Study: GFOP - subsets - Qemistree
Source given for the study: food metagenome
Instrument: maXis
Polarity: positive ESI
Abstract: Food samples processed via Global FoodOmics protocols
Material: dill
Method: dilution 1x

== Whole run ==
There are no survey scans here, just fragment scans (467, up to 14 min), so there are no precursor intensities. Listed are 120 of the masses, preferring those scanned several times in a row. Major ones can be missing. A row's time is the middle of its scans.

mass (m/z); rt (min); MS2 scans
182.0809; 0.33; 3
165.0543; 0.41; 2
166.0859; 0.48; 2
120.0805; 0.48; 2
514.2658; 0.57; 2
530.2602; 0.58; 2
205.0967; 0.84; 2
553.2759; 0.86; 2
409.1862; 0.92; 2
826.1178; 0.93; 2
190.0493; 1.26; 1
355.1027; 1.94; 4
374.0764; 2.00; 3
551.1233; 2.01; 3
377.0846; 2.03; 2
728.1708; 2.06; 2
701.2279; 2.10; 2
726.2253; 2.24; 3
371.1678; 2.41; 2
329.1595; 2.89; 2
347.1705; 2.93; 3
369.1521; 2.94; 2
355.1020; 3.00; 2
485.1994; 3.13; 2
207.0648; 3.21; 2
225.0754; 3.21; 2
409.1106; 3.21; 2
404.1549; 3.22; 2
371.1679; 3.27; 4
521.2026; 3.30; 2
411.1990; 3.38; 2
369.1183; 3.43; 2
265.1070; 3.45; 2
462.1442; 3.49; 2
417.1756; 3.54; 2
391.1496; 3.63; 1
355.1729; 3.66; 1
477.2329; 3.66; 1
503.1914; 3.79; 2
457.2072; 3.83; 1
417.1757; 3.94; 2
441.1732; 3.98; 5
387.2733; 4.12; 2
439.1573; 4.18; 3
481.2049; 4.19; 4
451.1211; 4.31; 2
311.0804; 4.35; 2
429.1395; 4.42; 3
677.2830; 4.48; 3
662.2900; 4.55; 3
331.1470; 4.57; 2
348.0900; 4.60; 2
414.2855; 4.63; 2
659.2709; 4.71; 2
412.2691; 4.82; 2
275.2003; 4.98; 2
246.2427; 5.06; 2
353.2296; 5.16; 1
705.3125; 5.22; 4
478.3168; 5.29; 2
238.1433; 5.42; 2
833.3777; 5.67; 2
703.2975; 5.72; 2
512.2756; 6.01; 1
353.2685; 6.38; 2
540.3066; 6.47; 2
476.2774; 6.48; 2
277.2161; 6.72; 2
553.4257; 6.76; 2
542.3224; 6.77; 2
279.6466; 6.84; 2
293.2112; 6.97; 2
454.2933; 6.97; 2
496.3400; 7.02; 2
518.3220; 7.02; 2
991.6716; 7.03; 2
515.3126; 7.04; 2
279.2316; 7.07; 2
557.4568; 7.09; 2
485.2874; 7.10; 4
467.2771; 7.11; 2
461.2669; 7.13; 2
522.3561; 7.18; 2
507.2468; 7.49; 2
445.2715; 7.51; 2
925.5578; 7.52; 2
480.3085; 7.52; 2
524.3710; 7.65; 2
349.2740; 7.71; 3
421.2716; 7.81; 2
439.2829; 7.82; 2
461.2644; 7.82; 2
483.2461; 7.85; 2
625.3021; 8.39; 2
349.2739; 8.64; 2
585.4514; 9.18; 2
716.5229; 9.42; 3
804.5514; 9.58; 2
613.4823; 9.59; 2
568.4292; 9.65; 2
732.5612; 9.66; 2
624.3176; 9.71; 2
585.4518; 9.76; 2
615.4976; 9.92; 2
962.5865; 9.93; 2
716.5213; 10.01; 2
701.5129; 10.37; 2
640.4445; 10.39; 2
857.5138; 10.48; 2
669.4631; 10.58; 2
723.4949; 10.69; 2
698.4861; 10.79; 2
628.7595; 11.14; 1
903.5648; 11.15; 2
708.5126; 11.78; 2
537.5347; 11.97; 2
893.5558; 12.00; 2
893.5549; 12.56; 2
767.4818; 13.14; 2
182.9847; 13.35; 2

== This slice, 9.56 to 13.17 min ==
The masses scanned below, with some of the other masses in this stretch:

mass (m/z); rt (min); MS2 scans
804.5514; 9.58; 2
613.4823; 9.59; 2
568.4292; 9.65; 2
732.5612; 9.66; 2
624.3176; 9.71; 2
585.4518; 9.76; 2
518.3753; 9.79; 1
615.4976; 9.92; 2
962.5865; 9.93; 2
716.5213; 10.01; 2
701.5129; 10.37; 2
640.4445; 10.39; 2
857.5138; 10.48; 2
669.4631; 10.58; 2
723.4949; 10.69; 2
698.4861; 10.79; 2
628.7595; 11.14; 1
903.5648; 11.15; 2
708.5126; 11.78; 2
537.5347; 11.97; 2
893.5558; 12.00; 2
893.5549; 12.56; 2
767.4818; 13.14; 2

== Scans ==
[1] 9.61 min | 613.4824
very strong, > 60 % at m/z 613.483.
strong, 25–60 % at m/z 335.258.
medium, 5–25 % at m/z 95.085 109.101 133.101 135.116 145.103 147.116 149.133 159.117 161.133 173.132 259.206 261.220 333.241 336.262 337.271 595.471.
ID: Ion C39H65O5+, likely [M+H]+ of C39H64O5; structure open.
Peaks: 95.085: C7H11+ | 109.101: C8H13+ | 133.101: C10H13+ | 135.116: C10H15+ | 147.116: C11H15+ | 149.133: C11H17+ | 159.117: C12H15+ | 173.132: C13H17+ | 259.206: C18H27O+ | 261.220: C18H29O+ | 333.241: C21H33O3+ | 335.258: C21H35O3+ | 337.271: C21H37O3+ | 595.471: C39H63O4+ (H2O lost) | 613.483: C39H65O5+ precursor

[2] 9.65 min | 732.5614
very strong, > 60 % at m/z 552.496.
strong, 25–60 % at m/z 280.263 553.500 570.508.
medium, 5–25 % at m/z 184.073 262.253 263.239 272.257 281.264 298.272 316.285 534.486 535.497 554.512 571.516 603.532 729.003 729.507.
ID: Ion C40H78NO10+, likely [M+H]+ of C40H77NO10; structure open.
Peaks: 262.253: C18H32N+ | 272.257: C16H34NO2+ | 280.263: C18H34NO+ | 298.272: C18H36NO2+ | 316.285: C18H38NO3+ | 534.486: C34H64NO3+ (C6H14O7 lost) | 552.496: C34H66NO4+ (C6H12O6 lost) | 553.500: C38H65O2+ | 554.512: C34H68NO4+ (C6H10O6 lost) | 570.508: C34H68NO5+ (C6H10O5 lost) | 603.532: C39H71O4+

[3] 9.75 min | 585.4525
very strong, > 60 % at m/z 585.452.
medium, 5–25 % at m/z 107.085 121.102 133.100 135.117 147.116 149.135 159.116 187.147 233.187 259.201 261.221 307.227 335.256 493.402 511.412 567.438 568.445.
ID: Tentative composition C37H61O5+.
Peaks: 107.085: C8H11+ | 121.102: C9H13+ | 135.117: C10H15+ | 147.116: C11H15+ | 159.116: C12H15+ | 187.147: C14H19+ | 261.221: C18H29O+ | 307.227: C19H31O3+ | 335.256: C21H35O3+ | 493.402: C34H53O2+ (C3H8O3 lost) | 511.412: C34H55O3+ (C3H6O2 lost) | 567.438: C37H59O4+ (H2O lost) | 568.445: C37H60O4+• | 585.452: C37H61O5+ precursor

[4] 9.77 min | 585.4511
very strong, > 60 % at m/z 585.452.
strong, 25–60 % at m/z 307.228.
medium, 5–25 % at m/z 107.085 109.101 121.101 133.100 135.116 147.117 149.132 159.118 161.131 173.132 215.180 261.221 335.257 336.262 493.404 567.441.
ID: Ion formula C37H61O5+; adduct and structure open.
Peaks: 107.085: C8H11+ | 109.101: C8H13+ | 121.101: C9H13+ | 135.116: C10H15+ | 147.117: C11H15+ | 149.132: C11H17+ | 173.132: C13H17+ | 215.180: C16H23+ | 261.221: C18H29O+ | 307.228: C19H31O3+ | 335.257: C21H35O3+ | 493.404: C34H53O2+ (C3H8O3 lost) | 567.441: C37H59O4+ (H2O lost) | 585.452: C37H61O5+ precursor

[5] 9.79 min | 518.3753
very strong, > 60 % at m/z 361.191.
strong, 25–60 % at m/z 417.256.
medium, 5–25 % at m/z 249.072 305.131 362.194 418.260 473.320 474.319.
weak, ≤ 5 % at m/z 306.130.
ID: Tentative formulas, best first: C31H53NO3P+ 0.11. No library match.

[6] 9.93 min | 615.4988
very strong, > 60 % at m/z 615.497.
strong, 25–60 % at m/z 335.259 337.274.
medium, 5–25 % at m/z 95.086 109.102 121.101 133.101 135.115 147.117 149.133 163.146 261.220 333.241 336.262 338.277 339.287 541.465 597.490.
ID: Tentative composition C39H67O5+.
Peaks: 95.086: C7H11+ | 121.101: C9H13+ | 133.101: C10H13+ | 147.117: C11H15+ | 149.133: C11H17+ | 261.220: C18H29O+ | 333.241: C21H33O3+ | 335.259: C21H35O3+ | 337.274: C21H37O3+ | 339.287: C21H39O3+ | 597.490: C39H65O4+ (H2O lost) | 615.497: C39H67O5+ precursor

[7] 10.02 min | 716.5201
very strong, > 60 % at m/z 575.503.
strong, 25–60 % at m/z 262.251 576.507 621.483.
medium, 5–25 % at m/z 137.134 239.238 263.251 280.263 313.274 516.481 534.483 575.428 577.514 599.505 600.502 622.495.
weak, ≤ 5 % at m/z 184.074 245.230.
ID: Level 3: PE 34:2 | C39H74NO8P | [M+H]+.
Peaks: 280.263: C18H34NO+ | 313.274: C19H37O3+ | 575.503: C37H67O4+ (C2H8NO4P lost) | 621.483: C34H70O7P+ (C5H5NO lost) | 622.495: C37H69NO4P+ (C2H6O4 lost)

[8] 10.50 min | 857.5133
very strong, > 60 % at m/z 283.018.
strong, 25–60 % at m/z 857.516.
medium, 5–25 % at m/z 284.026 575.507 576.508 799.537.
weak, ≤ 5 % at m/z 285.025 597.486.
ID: Ion C43H79NaO13P+, likely [M+Na]+ of C43H79O13P; structure open.
Peaks: 283.018: C6H13NaO9P+ | 857.516: C43H79NaO13P+ precursor

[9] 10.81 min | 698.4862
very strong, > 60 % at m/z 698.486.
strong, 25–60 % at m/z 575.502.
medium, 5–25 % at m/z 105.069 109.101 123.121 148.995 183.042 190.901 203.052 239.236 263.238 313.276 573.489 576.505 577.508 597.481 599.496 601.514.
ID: By mass alone: 109.101 C8H13+, 105.069 C8H9+. Formula: undetermined. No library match.

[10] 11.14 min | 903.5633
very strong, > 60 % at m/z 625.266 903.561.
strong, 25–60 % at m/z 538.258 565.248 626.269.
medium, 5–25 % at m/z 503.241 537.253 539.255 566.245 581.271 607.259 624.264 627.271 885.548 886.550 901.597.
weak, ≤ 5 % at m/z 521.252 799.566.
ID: Tentative composition C55H75N4O7+. This spectrum alone may not be enough to confirm it.
Peaks: 537.253: C34H35NO5+• | 538.258: C34H36NO5+ | 565.248: C35H35NO6+• | 607.259: C37H37NO7+• | 625.266: C35H37N4O7+ | 885.548: C55H73N4O6+ (H2O lost) | 903.561: C55H75N4O7+ precursor
Possible structures for C55H74N4O7 [M+H]+ (probability): 11% C=Cc1c(C)c2cc3nc(c4c5nc(cc6[nH]c(cc1[nH]2)c(C)c6CC)C(C)=C5C(=O)OC4(O)C(=O)OC)C(CCC(=O)OCC=C(C)CCCC(C)CCCC(C)CCCC(C)C)C3C | 89% none of these

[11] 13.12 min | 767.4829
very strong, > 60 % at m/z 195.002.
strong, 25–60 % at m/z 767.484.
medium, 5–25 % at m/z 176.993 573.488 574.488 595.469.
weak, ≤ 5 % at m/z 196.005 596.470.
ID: Ion C40H73NaO10P+, likely [M+Na]+ of C40H73O10P; structure open.
Peaks: 195.002: C3H9NaO6P+ | 573.488: C37H65O4+ (C3H8NaO6P lost) | 767.484: C40H73NaO10P+ precursor

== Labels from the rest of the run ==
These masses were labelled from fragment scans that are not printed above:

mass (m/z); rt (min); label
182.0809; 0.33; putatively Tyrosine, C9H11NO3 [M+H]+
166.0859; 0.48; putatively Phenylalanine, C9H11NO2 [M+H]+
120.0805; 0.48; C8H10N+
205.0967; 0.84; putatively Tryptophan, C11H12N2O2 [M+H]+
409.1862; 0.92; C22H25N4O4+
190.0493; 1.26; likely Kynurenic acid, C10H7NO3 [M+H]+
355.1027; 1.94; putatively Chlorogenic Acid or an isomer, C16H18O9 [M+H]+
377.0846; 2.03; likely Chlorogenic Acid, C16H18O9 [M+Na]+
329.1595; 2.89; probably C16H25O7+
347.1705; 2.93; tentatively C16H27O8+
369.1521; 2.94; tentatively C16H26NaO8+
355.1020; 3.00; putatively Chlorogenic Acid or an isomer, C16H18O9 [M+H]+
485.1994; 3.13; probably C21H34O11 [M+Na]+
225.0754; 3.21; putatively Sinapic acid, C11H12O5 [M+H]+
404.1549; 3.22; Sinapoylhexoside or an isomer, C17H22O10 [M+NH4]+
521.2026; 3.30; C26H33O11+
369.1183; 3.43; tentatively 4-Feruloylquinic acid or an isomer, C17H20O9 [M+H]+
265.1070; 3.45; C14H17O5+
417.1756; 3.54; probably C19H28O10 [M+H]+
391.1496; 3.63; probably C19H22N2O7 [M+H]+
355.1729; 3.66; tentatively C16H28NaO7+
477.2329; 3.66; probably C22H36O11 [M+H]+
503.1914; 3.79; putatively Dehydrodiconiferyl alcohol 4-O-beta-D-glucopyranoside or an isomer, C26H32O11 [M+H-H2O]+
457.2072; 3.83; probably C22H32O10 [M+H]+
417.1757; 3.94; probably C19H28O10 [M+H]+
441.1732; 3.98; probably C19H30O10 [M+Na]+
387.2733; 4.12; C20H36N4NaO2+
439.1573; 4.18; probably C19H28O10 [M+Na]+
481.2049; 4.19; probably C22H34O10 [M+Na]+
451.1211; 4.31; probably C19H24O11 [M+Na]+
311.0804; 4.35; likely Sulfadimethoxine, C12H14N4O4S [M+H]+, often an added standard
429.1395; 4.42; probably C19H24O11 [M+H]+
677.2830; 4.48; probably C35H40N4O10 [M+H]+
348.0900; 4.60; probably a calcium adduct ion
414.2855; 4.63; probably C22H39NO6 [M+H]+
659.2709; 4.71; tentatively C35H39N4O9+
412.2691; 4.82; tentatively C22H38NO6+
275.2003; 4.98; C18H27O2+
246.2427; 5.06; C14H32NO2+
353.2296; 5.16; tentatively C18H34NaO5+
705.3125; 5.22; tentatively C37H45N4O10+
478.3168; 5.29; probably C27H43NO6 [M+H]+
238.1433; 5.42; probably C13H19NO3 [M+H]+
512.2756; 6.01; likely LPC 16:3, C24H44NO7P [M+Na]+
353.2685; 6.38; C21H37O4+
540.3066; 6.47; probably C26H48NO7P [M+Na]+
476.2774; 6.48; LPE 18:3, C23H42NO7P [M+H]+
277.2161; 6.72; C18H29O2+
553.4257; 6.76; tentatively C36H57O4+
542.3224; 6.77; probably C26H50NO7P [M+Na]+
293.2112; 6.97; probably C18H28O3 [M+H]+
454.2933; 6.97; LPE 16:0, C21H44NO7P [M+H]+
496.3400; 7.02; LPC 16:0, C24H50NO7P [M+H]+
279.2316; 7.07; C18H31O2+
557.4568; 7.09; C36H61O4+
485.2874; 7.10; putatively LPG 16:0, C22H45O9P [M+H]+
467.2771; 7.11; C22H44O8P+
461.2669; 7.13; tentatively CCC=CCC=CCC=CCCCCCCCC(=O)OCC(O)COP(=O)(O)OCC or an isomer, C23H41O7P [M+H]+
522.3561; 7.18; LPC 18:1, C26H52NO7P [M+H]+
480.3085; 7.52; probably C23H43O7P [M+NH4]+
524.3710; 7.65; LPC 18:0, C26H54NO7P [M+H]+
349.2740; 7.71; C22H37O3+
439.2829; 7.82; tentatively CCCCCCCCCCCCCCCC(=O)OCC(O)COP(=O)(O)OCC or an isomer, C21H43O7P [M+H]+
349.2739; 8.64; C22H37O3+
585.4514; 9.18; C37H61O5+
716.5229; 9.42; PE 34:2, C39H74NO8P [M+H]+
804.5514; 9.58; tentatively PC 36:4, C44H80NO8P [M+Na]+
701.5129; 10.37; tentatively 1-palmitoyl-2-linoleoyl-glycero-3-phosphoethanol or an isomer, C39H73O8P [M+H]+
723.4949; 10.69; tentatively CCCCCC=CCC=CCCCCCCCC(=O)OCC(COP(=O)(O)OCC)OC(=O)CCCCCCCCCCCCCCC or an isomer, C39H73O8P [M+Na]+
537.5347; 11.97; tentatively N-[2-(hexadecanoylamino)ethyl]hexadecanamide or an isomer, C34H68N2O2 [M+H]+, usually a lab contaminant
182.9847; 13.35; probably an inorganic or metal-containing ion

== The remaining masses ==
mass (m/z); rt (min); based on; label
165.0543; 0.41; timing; probably [M+H-NH3]+ of the molecule that gives 182.0809 (putatively Tyrosine)
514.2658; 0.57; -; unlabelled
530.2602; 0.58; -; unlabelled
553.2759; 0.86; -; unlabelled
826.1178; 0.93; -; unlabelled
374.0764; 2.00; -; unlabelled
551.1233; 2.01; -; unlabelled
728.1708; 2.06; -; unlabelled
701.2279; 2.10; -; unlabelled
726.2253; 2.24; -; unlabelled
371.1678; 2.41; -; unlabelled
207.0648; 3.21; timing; probably [M+H-H2O]+ of the molecule that gives 225.0754 (putatively Sinapic acid)
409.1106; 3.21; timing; probably [M+Na]+ of the molecule that gives 404.1549 (Sinapoylhexoside or an isomer)
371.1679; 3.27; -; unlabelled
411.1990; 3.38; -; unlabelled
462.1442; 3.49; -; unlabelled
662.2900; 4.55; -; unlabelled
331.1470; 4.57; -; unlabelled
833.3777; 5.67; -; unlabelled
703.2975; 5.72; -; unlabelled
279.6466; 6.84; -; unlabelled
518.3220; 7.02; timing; probably [M+Na]+ of the molecule that gives 496.3400 (LPC 16:0)
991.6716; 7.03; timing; probably [2M+H]+ of the molecule that gives 496.3400 (LPC 16:0)
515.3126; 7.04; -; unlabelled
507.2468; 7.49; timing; probably [M+2Na-H]+ of the molecule that gives 480.3085 (C23H43O7P)
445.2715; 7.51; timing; probably [M+H-H2O]+ of the molecule that gives 480.3085 (C23H43O7P)
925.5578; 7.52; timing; probably [2M+H]+ of the molecule that gives 480.3085 (C23H43O7P)
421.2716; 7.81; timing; probably [M+H-H2O]+ of the molecule that gives 439.2829 (tentatively CCCCCCCCCCCCCCCC(=O)OCC(O)COP(=O)(O)OCC or an isomer)
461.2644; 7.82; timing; probably [M+Na]+ of the molecule that gives 439.2829 (tentatively CCCCCCCCCCCCCCCC(=O)OCC(O)COP(=O)(O)OCC or an isomer)
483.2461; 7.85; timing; probably [M+2Na-H]+ of the molecule that gives 439.2829 (tentatively CCCCCCCCCCCCCCCC(=O)OCC(O)COP(=O)(O)OCC or an isomer)
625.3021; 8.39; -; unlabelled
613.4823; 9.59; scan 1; probably C39H64O5 [M+H]+
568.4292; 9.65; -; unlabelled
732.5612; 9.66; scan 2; probably C40H77NO10 [M+H]+
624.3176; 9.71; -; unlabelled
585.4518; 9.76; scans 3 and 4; tentatively C37H61O5+
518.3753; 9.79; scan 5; unlabelled
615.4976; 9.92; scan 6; tentatively C39H67O5+
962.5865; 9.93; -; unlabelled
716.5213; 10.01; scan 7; PE 34:2, C39H74NO8P [M+H]+
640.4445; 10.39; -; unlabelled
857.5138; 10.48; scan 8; probably C43H79O13P [M+Na]+
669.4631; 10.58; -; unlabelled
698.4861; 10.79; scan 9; unlabelled
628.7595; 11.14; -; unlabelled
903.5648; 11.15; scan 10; tentatively C55H75N4O7+
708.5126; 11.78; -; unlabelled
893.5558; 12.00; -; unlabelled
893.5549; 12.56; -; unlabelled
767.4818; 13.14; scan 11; probably C40H73O10P [M+Na]+

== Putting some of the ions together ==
- At 0.33 min, 2 masses probably come from one molecule, putatively Tyrosine (C9H11NO3): 182.0809 [M+H]+ and 165.0543 [M+H-NH3]+.
- At 3.21 min, 2 masses probably come from one molecule, putatively Sinapic acid (C11H12O5): 225.0754 [M+H]+ and 207.0648 [M+H-H2O]+.
- At 3.22 min, 2 masses probably come from one molecule, Sinapoylhexoside or an isomer (C17H22O10): 404.1549 [M+NH4]+ and 409.1106 [M+Na]+.
- At 7.02 min, 3 masses probably come from one molecule, LPC 16:0 (C24H50NO7P): 496.3400 [M+H]+, 518.3220 [M+Na]+ and 991.6716 [2M+H]+.
- At 7.52 min, 4 masses probably come from one molecule, C23H43O7P: 480.3085 [M+NH4]+, 445.2715 [M+H-H2O]+, 507.2468 [M+2Na-H]+ and 925.5578 [2M+H]+.
- At 7.82 min, 4 masses probably come from one molecule, tentatively CCCCCCCCCCCCCCCC(=O)OCC(O)COP(=O)(O)OCC or an isomer (C21H43O7P): 439.2829 [M+H]+, 461.2644 [M+Na]+, 421.2716 [M+H-H2O]+ and 483.2461 [M+2Na-H]+.